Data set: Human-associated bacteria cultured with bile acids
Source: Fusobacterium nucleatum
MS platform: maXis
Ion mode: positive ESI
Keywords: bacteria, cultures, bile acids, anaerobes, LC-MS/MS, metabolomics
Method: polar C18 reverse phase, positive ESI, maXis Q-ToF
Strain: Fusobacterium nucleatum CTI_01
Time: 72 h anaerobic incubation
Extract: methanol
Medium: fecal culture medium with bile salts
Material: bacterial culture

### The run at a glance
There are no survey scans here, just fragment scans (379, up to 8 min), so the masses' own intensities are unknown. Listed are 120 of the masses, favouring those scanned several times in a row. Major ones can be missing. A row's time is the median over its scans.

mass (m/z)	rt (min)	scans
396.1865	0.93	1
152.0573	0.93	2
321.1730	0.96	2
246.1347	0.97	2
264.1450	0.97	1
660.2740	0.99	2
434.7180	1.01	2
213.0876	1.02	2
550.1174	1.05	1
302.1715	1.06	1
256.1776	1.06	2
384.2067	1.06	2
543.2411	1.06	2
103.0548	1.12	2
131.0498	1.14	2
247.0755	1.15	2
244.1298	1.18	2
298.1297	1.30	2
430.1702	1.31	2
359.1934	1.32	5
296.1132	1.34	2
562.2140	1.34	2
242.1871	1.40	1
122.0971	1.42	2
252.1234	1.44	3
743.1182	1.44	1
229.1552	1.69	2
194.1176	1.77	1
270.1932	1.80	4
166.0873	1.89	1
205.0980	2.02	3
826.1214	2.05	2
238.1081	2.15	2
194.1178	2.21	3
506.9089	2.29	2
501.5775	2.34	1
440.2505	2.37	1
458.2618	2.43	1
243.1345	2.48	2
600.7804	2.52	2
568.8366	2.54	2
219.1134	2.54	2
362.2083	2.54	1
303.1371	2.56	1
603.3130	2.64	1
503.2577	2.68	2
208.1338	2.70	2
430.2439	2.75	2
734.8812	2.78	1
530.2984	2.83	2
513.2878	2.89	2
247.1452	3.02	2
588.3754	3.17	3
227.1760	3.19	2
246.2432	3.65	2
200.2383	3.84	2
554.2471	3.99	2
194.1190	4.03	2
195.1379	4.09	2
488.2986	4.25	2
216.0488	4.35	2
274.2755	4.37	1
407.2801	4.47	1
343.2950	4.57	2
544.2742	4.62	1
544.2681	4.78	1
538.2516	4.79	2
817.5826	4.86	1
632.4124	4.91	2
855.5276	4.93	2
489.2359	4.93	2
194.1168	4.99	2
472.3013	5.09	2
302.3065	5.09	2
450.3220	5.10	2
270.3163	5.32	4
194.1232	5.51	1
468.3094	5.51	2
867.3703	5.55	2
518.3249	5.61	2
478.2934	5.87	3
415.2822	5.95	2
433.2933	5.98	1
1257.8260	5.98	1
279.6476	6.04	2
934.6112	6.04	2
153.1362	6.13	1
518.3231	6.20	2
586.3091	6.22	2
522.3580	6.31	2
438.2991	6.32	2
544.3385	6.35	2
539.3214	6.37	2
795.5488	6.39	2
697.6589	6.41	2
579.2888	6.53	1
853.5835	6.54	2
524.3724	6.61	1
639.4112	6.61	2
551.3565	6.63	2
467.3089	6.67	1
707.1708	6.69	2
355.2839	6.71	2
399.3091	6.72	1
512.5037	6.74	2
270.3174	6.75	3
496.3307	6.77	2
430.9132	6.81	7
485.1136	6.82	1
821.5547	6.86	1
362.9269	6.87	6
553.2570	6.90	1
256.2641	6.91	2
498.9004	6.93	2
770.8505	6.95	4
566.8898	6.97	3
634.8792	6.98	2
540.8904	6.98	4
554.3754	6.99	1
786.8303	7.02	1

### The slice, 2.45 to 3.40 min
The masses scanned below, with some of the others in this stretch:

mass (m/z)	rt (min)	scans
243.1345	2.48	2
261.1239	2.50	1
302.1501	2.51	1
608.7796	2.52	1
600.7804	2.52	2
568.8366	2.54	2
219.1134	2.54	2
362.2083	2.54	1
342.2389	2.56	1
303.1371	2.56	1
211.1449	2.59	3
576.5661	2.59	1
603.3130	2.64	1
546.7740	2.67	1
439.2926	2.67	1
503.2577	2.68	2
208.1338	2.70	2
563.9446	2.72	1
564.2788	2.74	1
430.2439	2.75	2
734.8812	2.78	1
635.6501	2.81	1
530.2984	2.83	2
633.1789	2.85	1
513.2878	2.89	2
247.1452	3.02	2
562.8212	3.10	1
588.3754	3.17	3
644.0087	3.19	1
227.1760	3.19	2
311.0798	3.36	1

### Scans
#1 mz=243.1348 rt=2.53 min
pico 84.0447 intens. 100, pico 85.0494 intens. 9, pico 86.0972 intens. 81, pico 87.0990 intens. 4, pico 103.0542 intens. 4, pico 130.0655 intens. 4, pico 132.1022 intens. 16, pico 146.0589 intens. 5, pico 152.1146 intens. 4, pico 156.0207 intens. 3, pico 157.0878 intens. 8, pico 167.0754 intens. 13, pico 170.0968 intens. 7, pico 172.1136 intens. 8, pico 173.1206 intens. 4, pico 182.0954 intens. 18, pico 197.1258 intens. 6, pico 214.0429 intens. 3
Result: C11H19N2O4+; most likely C11H18N2O4 as [M+H]+. No structure assigned. Confidence 0.77. Likely class: Carboxylic acids and derivatives. A better scan would help confirm this.
Candidates, with the chance of each: 12% Pyroglutamylleucine, CC(C)CC(NC(=O)C1CCC(=O)N1)C(=O)O as [M+H]+; 6% PyroglutamylIsoleucine, CCC(C)C(NC(=O)C1CCC(=O)N1)C(=O)O as [M+H]+; 4% gamma-Glu-Ile, CCC(C)C(NC(=O)CCC(N)C(=O)O)C(=O)O as [M+H-H2O]+; 78% other
Peak assignments: m/z 84.0447 C4H6NO+ (C7H13NO3 lost); m/z 86.0972 C5H12N+ (C6H7NO4 lost); m/z 132.1022 C6H14NO2+ (C5H5NO2 lost)

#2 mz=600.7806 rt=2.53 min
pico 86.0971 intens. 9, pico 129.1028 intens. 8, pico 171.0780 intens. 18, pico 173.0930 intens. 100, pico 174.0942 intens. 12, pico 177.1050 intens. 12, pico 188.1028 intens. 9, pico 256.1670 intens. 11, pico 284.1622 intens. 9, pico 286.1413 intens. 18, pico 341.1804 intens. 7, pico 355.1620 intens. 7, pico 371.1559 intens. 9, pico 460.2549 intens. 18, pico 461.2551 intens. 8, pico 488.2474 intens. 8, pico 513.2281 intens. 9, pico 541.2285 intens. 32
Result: Low-mass fragments fit 129.1028 C6H13N2O+, 86.0971 C5H12N+. No formula scored well. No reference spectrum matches.

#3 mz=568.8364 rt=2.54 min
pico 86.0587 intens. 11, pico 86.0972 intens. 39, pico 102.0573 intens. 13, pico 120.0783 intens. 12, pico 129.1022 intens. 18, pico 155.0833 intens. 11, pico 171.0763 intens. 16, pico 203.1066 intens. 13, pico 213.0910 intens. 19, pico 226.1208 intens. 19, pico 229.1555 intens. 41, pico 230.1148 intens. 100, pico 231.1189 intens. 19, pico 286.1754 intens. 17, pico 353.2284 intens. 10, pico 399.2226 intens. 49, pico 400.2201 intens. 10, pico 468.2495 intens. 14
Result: Low-mass fragments fit 171.0763 C7H11N2O3+, 86.0972 C5H12N+. Commonly read as 86.0972 (leucine or isoleucine immonium), though other structures fit. No formula scored well. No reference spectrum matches.

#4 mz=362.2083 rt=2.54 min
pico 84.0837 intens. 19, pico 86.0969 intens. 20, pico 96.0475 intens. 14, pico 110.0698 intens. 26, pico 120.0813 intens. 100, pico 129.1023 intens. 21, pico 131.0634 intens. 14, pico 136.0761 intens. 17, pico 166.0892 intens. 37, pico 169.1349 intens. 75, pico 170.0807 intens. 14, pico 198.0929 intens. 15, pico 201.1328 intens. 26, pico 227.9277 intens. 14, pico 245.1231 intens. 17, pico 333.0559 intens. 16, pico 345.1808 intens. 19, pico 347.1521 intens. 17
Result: Ion formula probably C19H28N3O4+.

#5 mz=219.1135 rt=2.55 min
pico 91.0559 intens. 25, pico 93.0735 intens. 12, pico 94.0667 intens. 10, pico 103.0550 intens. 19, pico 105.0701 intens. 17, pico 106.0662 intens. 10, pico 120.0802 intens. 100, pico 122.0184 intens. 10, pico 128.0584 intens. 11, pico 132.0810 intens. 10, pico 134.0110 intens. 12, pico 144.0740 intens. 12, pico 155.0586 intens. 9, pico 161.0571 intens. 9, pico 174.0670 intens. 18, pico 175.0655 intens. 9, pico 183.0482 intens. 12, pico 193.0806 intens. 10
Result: C12H15N2O2+; most likely C12H14N2O2 as [M+H]+. No structure assigned. Confidence 0.73.
Peak assignments: m/z 103.0550 C8H7+ (C4H8N2O2 lost); m/z 105.0701 C8H9+ (C4H6N2O2 lost); m/z 120.0802 C8H10N+ (C4H5NO2 lost); m/z 132.0810 C9H10N+ (C3H5NO2 lost); m/z 174.0670 C11H10O2+•

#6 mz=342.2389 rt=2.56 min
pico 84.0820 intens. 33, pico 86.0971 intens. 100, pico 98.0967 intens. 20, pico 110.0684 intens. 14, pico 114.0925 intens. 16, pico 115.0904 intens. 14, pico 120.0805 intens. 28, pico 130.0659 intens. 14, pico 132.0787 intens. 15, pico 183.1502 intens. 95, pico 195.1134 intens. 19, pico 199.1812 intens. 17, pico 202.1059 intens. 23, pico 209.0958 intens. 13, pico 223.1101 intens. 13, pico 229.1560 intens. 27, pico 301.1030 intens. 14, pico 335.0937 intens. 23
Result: Ion formula probably C17H32N3O4+. Confidence 0.80.
Peak assignments: m/z 86.0971 C5H12N+; m/z 98.0967 C6H12N+; m/z 120.0805 C8H10N+; m/z 130.0659 C9H8N+; m/z 183.1502 C10H19N2O+ (C7H13NO3 lost); m/z 195.1134 C10H15N2O2+ (C7H17NO2 lost); m/z 199.1812 C11H23N2O+ (C6H9NO3 lost); m/z 229.1560 C11H21N2O3+ (C6H11NO lost)

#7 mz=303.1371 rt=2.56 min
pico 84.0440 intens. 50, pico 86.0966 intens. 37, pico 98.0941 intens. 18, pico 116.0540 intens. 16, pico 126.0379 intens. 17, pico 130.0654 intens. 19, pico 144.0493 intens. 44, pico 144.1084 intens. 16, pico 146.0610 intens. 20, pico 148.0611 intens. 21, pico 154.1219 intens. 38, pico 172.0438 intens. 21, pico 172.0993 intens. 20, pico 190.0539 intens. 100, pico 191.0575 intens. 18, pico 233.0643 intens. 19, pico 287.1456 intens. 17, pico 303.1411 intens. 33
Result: Ion formula probably C13H23N2O4S+. Confidence 0.54.
Peak assignments: m/z 84.0440 C4H6NO+; m/z 86.0966 C5H12N+; m/z 126.0379 C6H8NS+ (C7H15NO4 lost); m/z 130.0654 C9H8N+; m/z 148.0611 C5H10NO4+ (C8H13NS lost); m/z 154.1219 C9H16NO+ (C4H7NO3S lost); m/z 172.0993 C11H12N2+•; m/z 190.0539 C7H12NO3S+ (C6H11NO lost)

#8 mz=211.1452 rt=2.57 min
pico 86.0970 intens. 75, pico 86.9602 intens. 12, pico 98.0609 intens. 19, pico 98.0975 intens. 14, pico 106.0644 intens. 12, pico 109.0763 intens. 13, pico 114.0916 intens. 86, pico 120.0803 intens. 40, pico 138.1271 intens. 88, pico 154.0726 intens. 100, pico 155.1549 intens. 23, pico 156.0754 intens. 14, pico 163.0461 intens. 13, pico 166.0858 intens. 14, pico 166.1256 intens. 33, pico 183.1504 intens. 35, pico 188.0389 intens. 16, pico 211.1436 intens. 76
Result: Ion formula probably C11H19N2O2+. Confidence 0.89.
Peak assignments: m/z 86.0970 C5H12N+ (C6H7NO2 lost); m/z 98.0609 C5H8NO+ (C6H11NO lost); m/z 106.0644 C7H8N+ (C4H11NO2 lost); m/z 109.0763 C6H9N2+ (C5H10O2 lost); m/z 114.0916 C6H12NO+ (C5H7NO lost); m/z 120.0803 C8H10N+ (C3H9NO2 lost); m/z 138.1271 C9H16N+ (C2H3NO2 lost); m/z 155.1549 C9H19N2+ (C2O2 lost); m/z 166.0858 C9H12NO2+ (C2H7N lost); m/z 211.1436 precursor

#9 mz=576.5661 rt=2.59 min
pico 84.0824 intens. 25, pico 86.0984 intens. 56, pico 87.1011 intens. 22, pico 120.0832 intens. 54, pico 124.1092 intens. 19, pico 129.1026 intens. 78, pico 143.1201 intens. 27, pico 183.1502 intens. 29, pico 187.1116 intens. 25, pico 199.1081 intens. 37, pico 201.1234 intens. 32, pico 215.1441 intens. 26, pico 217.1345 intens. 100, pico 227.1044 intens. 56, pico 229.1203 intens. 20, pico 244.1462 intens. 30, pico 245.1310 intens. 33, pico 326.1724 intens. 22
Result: Low-mass fragments fit 129.1026 C6H13N2O+. No formula scored well. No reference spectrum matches.

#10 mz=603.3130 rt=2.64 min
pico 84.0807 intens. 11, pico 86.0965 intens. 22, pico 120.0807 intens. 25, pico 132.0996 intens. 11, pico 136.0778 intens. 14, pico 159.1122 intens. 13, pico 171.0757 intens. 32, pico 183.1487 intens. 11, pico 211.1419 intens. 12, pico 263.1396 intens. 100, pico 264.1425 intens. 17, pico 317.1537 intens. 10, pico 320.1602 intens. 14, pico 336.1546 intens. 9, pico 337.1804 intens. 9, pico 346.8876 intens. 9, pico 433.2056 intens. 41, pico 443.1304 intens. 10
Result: C29H43N6O8+; most likely C29H42N6O8 as [M+H]+. No structure assigned. Confidence 0.92. Likely class: Carboxylic acids and derivatives. A better scan would help confirm this.
Peak assignments: m/z 84.0807 C5H10N+; m/z 86.0965 C5H12N+; m/z 120.0807 C8H10N+; m/z 159.1122 C7H15N2O2+; m/z 171.0757 C7H11N2O3+; m/z 183.1487 C10H19N2O+; m/z 211.1419 C9H17N5O+•; m/z 263.1396 C14H19N2O3+; m/z 317.1537 C22H21O2+; m/z 320.1602 C16H22N3O4+; m/z 336.1546 C16H22N3O5+; m/z 337.1804 C22H25O3+; m/z 443.1304 C21H21N3O8+•

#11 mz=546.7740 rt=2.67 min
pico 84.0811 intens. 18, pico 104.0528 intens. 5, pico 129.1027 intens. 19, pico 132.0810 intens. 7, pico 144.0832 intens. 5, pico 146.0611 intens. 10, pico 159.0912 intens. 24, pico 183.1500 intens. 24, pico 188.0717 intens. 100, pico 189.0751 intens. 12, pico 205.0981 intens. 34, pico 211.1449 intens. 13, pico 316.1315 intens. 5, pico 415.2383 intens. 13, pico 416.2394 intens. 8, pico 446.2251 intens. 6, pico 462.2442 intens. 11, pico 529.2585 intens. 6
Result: Low-mass fragments fit 159.0912 C10H11N2+, 132.0810 C9H10N+, 129.1027 C6H13N2O+, 84.0811 C5H10N+. Commonly read as 159.0912 (tryptophan immonium), 84.0811 (lysine or pipecolate immonium), though other structures fit. No formula scored well. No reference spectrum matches.

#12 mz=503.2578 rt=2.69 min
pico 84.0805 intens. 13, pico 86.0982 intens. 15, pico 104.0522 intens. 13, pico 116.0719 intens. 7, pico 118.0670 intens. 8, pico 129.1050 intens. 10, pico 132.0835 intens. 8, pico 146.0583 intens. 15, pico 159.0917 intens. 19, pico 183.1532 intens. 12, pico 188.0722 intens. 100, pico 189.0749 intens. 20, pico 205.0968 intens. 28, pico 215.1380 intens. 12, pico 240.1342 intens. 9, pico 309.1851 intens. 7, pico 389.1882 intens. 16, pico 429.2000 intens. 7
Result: Low-mass fragments fit 159.0917 C10H11N2+, 84.0805 C5H10N+. Commonly read as 159.0917 (tryptophan immonium), though other structures fit. No formula scored well. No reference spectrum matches.

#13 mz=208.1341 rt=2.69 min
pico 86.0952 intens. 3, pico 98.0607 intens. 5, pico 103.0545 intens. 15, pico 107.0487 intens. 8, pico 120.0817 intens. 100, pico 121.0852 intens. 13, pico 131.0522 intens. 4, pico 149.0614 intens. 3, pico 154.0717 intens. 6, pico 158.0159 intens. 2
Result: Ion formula C12H18NO2+; adduct and structure open. A better scan would help confirm this. Confidence 0.97.
Peak assignments: m/z 98.0607 C5H8NO+ (C7H10O lost); m/z 103.0545 C8H7+ (C4H11NO2 lost); m/z 107.0487 C7H7O+ (C5H11NO lost); m/z 120.0817 C8H10N+ (C4H8O2 lost)

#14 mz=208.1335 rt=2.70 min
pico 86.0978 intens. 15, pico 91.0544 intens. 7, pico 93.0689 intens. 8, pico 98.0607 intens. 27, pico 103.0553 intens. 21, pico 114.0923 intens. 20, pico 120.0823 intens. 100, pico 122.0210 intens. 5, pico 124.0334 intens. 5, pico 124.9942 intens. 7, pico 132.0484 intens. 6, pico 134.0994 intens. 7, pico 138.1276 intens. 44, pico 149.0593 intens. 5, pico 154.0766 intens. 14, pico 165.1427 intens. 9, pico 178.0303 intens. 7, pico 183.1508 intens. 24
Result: Ion formula C12H18NO2+; adduct and structure open. A better scan would help confirm this.

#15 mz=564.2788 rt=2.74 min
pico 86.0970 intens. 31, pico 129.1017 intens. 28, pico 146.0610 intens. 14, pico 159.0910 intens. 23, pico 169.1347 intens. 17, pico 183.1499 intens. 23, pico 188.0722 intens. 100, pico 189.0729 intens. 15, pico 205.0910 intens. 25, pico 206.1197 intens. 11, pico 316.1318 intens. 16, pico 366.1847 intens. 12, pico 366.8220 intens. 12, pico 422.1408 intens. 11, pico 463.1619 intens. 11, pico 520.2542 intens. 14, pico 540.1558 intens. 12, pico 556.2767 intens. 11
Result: Low-mass fragments fit 159.0910 C10H11N2+, 86.0970 C5H12N+. Commonly read as 159.0910 (tryptophan immonium), 86.0970 (leucine or isoleucine immonium), though other structures fit. No formula scored well. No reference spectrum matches.

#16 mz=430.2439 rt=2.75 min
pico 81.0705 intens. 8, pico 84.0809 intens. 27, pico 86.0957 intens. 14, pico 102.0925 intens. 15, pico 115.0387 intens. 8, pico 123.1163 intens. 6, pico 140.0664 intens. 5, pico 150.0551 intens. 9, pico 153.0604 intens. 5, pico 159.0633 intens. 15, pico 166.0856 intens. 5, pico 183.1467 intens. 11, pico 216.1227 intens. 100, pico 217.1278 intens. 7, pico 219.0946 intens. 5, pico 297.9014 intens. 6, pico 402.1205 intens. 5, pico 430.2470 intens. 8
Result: Ion formula probably C21H36NO8+. A better scan would help confirm this. Confidence 0.78.
Peak assignments: m/z 81.0705 C6H9+; m/z 84.0809 C5H10N+; m/z 86.0957 C5H12N+; m/z 115.0387 C5H7O3+; m/z 123.1163 C9H15+; m/z 150.0551 C8H8NO2+; m/z 166.0856 C9H12NO2+; m/z 216.1227 C10H18NO4+; m/z 430.2470 precursor

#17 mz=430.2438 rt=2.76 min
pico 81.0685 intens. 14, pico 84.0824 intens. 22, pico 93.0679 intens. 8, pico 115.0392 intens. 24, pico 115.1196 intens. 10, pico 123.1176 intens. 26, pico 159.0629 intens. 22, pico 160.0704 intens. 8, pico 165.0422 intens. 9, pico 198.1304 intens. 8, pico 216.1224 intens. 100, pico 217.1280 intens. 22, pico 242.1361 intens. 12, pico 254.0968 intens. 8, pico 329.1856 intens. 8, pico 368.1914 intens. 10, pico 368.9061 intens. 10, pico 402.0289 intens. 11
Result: Ion formula probably C21H36NO8+. Confidence 0.80.
Peak assignments: m/z 115.0392 C5H7O3+; m/z 123.1176 C9H15+; m/z 216.1224 C10H18NO4+

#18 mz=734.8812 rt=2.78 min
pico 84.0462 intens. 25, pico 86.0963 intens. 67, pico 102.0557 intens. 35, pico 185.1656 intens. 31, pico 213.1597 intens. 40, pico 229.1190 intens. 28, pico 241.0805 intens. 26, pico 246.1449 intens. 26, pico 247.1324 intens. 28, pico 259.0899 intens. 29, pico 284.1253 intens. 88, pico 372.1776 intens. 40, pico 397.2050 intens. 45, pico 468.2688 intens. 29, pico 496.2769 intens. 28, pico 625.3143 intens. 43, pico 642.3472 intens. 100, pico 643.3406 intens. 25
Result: Low-mass fragments fit 102.0557 C4H8NO2+, 86.0963 C5H12N+. Commonly read as 86.0963 (leucine or isoleucine immonium), though other structures fit. No formula scored well. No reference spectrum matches.

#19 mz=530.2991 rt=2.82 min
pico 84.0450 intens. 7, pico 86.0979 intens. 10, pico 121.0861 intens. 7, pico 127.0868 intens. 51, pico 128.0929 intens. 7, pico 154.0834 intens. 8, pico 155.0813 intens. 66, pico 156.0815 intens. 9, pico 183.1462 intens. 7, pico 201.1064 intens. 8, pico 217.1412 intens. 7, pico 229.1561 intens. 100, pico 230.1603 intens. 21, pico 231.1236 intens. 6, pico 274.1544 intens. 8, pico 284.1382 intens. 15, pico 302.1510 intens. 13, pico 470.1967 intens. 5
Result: Ion formula probably C27H40N5O6+. Confidence 0.56.
Peak assignments: m/z 84.0450 C4H6NO+; m/z 121.0861 C5H13O3+; m/z 127.0868 C6H11N2O+; m/z 155.0813 C7H11N2O2+; m/z 156.0815 C11H10N+; m/z 229.1561 C14H19N3+•; m/z 274.1544 C15H20N3O2+; m/z 284.1382 C16H18N3O2+; m/z 302.1510 C16H20N3O3+

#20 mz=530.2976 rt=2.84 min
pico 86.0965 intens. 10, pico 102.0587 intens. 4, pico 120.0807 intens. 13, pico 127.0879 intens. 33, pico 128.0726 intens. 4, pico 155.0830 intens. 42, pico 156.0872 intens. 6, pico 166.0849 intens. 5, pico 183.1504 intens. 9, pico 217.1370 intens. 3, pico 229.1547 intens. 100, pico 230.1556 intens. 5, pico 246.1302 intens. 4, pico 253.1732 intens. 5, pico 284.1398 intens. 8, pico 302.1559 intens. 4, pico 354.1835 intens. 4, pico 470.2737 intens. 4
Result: Tentatively CCC(C)C(NC(=O)C1CCCN1C(=O)C(Cc1ccccc1)NC(=O)C1CCCN1C(=O)CN)C(=O)O or a related isomer (C27H39N5O6, [M+H]+). Confidence 0.51.
Candidates for C27H39N5O6 [M+H]+, with the chance of each: 35% CCC(C)C(NC(=O)C1CCCN1C(=O)C(Cc1ccccc1)NC(=O)C1CCCN1C(=O)CN)C(=O)O; 18% CC(C)CC(NC(=O)C1CCCN1C(=O)C(Cc1ccccc1)NC(=O)C1CCCN1C(=O)CN)C(=O)O; 47% other
Peak assignments: m/z 86.0965 C5H12N+; m/z 120.0807 C8H10N+; m/z 229.1547 C11H21N2O3+; m/z 284.1398 C16H18N3O2+

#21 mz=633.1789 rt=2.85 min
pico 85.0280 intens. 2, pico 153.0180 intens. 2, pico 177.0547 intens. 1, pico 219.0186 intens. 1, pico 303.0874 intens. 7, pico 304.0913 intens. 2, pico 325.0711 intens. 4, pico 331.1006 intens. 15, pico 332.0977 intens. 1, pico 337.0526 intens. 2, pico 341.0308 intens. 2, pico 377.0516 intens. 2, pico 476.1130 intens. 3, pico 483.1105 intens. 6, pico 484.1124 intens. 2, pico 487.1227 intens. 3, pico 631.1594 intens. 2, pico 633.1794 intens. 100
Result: Likely Hesperidin, COc1ccc(C2CC(=O)c3c(O)cc(OC4OC(COC5OC(C)C(O)C(O)C5O)C(O)C(O)C4O)cc3O2)cc1O or a close isomer (C28H34O15, [M+Na]+). Confidence 0.88.
Candidates for C28H34O15 [M+Na]+, with the chance of each: 30% Hesperidin, COc1ccc(C2CC(=O)c3c(O)cc(OC4OC(COC5OC(C)C(O)C(O)C5O)C(O)C(O)C4O)cc3O2)cc1O; 10% Neohesperidin, COc1ccc(C2CC(=O)c3c(O)cc(OC4OC(CO)C(O)C(O)C4OC4OC(C)C(O)C(O)C4O)cc3O2)cc1O; 4% COc1cc(C2CC(=O)c3c(O)cc(OC4OC(CO)C(O)C(O)C4OC4OC(C)C(O)C(O)C4O)cc3O2)ccc1O; 56% other
Peak assignments: m/z 85.0280 C4H5O2+; m/z 153.0180 C7H5O4+; m/z 177.0547 C10H9O3+; m/z 303.0874 C16H15O6+; m/z 325.0711 C18H13O6+; m/z 337.0526 C13H14NaO9+; m/z 476.1130 C17H25NaO14+•; m/z 633.1794 precursor

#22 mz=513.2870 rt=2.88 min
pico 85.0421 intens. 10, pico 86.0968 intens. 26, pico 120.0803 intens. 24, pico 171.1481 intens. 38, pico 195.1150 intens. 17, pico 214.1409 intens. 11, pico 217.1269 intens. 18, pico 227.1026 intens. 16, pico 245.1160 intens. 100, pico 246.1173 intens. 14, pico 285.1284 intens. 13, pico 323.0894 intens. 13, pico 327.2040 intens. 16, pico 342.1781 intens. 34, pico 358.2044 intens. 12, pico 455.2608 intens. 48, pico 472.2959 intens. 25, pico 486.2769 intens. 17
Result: Neutral losses: HCN to 486.2769. Low-mass fragments fit 120.0803 C8H10N+, 86.0968 C5H12N+. Commonly read as 120.0803 (phenylalanine immonium), 86.0968 (leucine or isoleucine immonium), though other structures fit. No formula scored well. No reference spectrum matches.

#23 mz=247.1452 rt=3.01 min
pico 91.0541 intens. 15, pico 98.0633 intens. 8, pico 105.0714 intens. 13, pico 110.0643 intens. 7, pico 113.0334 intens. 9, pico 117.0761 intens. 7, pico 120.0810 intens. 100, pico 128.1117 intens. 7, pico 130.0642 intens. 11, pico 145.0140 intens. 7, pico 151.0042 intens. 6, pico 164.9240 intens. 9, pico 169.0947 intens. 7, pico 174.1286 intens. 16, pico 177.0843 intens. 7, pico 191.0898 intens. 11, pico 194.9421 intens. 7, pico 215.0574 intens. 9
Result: Ion formula C14H19N2O2+; adduct and structure open. A better scan would help confirm this. Confidence 0.92.
Peak assignments: m/z 91.0541 C7H7+ (C7H12N2O2 lost); m/z 120.0810 C8H10N+ (C6H9NO2 lost); m/z 130.0642 C9H8N+ (C5H11NO2 lost); m/z 174.1286 C12H16N+ (C2H3NO2 lost)

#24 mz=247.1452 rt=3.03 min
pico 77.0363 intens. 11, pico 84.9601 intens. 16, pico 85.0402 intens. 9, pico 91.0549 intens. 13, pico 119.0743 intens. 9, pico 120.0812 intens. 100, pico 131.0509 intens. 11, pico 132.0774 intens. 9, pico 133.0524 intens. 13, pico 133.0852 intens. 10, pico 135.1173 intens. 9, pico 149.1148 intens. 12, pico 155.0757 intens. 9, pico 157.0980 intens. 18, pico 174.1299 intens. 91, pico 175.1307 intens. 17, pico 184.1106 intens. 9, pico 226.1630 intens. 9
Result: Ion formula C14H19N2O2+; adduct and structure open. A better scan would help confirm this. Much of the strong signal is not assigned to this ion.

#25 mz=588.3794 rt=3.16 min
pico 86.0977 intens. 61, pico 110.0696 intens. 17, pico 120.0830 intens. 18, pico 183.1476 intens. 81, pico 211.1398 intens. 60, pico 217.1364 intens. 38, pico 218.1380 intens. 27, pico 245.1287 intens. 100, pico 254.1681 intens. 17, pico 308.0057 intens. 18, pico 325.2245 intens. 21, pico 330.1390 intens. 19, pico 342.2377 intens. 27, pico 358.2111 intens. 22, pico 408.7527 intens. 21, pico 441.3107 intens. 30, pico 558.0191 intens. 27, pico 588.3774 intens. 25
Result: Ion formula probably C31H50N5O6+. A better scan would help confirm this. Confidence 0.81.
Candidates for C31H49N5O6 [M+H]+, with the chance of each: 8% CCC(C)C(NC(=O)C(NC(=O)C1CCCN1C(=O)C(N)Cc1ccccc1)C(C)CC)C(=O)NC(C(=O)O)C(C)C; 6% CCC(C)C(NC(=O)C1CCCN1C(=O)C(N)Cc1ccccc1)C(=O)NC(CC(C)C)C(=O)NC(C(=O)O)C(C)C; 3% CCC(C)C(NC(=O)C1CCCN1C(=O)C(N)Cc1ccccc1)C(=O)NC(C(=O)NC(CC(C)C)C(=O)O)C(C)C (in silico); 83% other
Peak assignments: m/z 211.1398 C6H19N4O4+; m/z 218.1380 C10H20NO4+; m/z 245.1287 C14H17N2O2+; m/z 325.2245 C16H29N4O3+; m/z 330.1390 C12H20N5O6+; m/z 342.2377 C17H32N3O4+; m/z 358.2111 C20H28N3O3+; m/z 441.3107 C27H41N2O3+ (C4H9N3O3 lost); m/z 588.3774 precursor

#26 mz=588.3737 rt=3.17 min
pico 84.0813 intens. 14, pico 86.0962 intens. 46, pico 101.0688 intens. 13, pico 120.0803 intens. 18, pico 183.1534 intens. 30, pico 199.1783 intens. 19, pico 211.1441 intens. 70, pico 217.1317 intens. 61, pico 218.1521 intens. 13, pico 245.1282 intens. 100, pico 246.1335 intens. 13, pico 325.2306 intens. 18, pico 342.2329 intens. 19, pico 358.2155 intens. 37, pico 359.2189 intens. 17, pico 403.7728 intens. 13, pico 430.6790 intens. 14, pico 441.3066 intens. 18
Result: Ion formula probably C31H50N5O6+. Confidence 0.59.
Candidates for C31H49N5O6 [M+H]+, with the chance of each: 8% CCC(C)C(NC(=O)C(NC(=O)C1CCCN1C(=O)C(N)Cc1ccccc1)C(C)CC)C(=O)NC(C(=O)O)C(C)C; 6% CCC(C)C(NC(=O)C1CCCN1C(=O)C(N)Cc1ccccc1)C(=O)NC(CC(C)C)C(=O)NC(C(=O)O)C(C)C; 3% CCC(C)C(NC(=O)C1CCCN1C(=O)C(N)Cc1ccccc1)C(=O)NC(C(=O)NC(CC(C)C)C(=O)O)C(C)C (in silico); 83% other
Peak assignments: m/z 84.0813 C5H10N+; m/z 86.0962 C5H12N+; m/z 120.0803 C8H10N+; m/z 211.1441 C11H19N2O2+; m/z 245.1282 C14H17N2O2+; m/z 342.2329 C12H32N5O6+; m/z 358.2155 C22H30O4+•; m/z 441.3066 C22H41N4O5+ (C9H9NO lost)

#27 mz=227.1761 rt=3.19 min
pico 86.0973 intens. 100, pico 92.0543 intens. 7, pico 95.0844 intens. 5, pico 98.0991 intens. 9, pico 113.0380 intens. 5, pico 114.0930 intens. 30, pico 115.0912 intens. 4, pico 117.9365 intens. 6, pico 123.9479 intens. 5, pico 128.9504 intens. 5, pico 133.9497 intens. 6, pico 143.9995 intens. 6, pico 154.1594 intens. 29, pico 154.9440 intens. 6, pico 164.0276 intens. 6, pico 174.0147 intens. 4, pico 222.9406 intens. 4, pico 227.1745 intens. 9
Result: Ion formula probably C12H23N2O2+. Confidence 0.88. Likely class: Carboxylic acids and derivatives.
Peak assignments: m/z 86.0973 C5H12N+ (C7H11NO2 lost); m/z 113.0380 C9H5+; m/z 154.1594 C10H20N+ (C2H3NO2 lost); m/z 227.1745 precursor

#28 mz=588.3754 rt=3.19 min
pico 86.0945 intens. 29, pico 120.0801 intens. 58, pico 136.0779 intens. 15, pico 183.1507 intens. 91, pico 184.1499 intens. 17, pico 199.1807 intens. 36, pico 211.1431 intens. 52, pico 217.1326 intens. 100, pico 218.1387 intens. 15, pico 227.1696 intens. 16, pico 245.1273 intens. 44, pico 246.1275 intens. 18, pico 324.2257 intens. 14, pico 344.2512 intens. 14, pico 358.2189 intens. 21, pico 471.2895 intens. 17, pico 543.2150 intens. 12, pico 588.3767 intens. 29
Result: Ion formula probably C31H50N5O6+. Confidence 0.80.
Candidates for C31H49N5O6 [M+H]+, with the chance of each: 9% CCC(C)C(NC(=O)C1CCCN1C(=O)C(N)Cc1ccccc1)C(=O)NC(CC(C)C)C(=O)NC(C(=O)O)C(C)C; 9% CCC(C)C(NC(=O)C(NC(=O)C1CCCN1C(=O)C(N)Cc1ccccc1)C(C)CC)C(=O)NC(C(=O)O)C(C)C; 4% CCC(C)C(NC(=O)C1CCCN1C(=O)C(N)Cc1ccccc1)C(=O)NC(C(=O)NC(CC(C)C)C(=O)O)C(C)C (in silico); 78% other
Peak assignments: m/z 120.0801 C8H10N+; m/z 199.1807 C11H23N2O+; m/z 211.1431 C11H19N2O2+; m/z 217.1326 C13H17N2O+; m/z 246.1275 C18H16N+; m/z 344.2512 C26H32+•; m/z 358.2189 C16H30N4O5+•; m/z 471.2895 C30H37N3O2+•; m/z 588.3767 precursor

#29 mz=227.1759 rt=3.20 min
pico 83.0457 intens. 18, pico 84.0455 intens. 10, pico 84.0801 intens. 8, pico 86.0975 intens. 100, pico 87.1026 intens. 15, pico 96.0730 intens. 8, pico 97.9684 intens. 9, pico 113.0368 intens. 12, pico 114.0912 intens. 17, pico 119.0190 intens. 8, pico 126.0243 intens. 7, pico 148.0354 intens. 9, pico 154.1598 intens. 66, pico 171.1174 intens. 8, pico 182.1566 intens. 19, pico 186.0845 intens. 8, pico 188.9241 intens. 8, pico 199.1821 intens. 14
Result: Ion formula C12H23N2O2+; adduct and structure open.

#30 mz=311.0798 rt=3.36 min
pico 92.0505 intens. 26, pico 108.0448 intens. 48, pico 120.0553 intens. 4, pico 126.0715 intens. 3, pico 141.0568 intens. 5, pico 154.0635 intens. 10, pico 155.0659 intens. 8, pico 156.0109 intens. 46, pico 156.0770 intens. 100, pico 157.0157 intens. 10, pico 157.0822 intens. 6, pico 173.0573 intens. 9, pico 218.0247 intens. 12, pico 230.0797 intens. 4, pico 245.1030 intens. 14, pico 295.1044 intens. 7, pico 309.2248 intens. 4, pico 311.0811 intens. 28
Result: [M+H]+ of C12H14N4O4S, probably Sulfadimethoxine, COc1cc(NS(=O)(=O)c2ccc(N)cc2)nc(OC)n1. Confidence 0.76. Likely class: Benzene and substituted derivatives.
Candidates for C12H14N4O4S [M+H]+, with the chance of each: 76% Sulfadimethoxine, COc1cc(NS(=O)(=O)c2ccc(N)cc2)nc(OC)n1; 9% sulphamoprine, COc1cc(OC)nc(NS(=O)(=O)c2ccc(N)cc2)n1; 5% Sulfadoxine, COc1ncnc(NS(=O)(=O)c2ccc(N)cc2)c1OC; 10% other
Peak assignments: m/z 92.0505 C6H6N+; m/z 108.0448 C6H6NO+; m/z 120.0553 C6H6N3+ (C6H9NO4S lost); m/z 156.0109 C6H6NO2S+ (C6H9N3O2 lost); m/z 156.0770 C6H10N3O2+ (C6H5NO2S lost); m/z 218.0247 C9H6N4OS+•; m/z 245.1030 C12H13N4O2+ (H2O2S lost); m/z 311.0811 precursor

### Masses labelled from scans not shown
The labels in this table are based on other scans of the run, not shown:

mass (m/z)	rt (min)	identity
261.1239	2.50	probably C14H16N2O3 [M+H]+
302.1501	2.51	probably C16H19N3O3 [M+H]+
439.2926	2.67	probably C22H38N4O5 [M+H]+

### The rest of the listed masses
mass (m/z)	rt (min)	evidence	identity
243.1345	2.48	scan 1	probably C11H18N2O4 [M+H]+
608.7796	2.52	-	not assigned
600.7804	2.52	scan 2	not assigned
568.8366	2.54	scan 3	not assigned
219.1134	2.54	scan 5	probably C12H14N2O2 [M+H]+
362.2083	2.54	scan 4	tentatively C19H28N3O4+
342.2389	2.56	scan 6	tentatively C17H32N3O4+
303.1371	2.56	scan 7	tentatively C13H23N2O4S+
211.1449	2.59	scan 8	tentatively C11H19N2O2+
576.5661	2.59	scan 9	not assigned
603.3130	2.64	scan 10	probably C29H42N6O8 [M+H]+
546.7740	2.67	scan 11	not assigned
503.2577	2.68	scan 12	not assigned
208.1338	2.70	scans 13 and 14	probably C12H18NO2+
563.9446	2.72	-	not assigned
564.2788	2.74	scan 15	not assigned
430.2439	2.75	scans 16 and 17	tentatively C21H36NO8+
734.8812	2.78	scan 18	not assigned
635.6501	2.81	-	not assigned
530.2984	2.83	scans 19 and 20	tentatively CCC(C)C(NC(=O)C1CCCN1C(=O)C(Cc1ccccc1)NC(=O)C1CCCN1C(=O)CN)C(=O)O or an isomer, C27H39N5O6 [M+H]+
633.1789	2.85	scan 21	likely Hesperidin or an isomer, C28H34O15 [M+Na]+
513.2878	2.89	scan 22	not assigned
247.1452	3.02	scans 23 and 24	probably C14H19N2O2+
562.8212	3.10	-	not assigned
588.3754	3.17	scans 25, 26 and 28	tentatively C31H50N5O6+
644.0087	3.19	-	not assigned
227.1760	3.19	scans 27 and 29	tentatively C12H23N2O2+
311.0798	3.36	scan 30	likely Sulfadimethoxine, C12H14N4O4S [M+H]+, often an added standard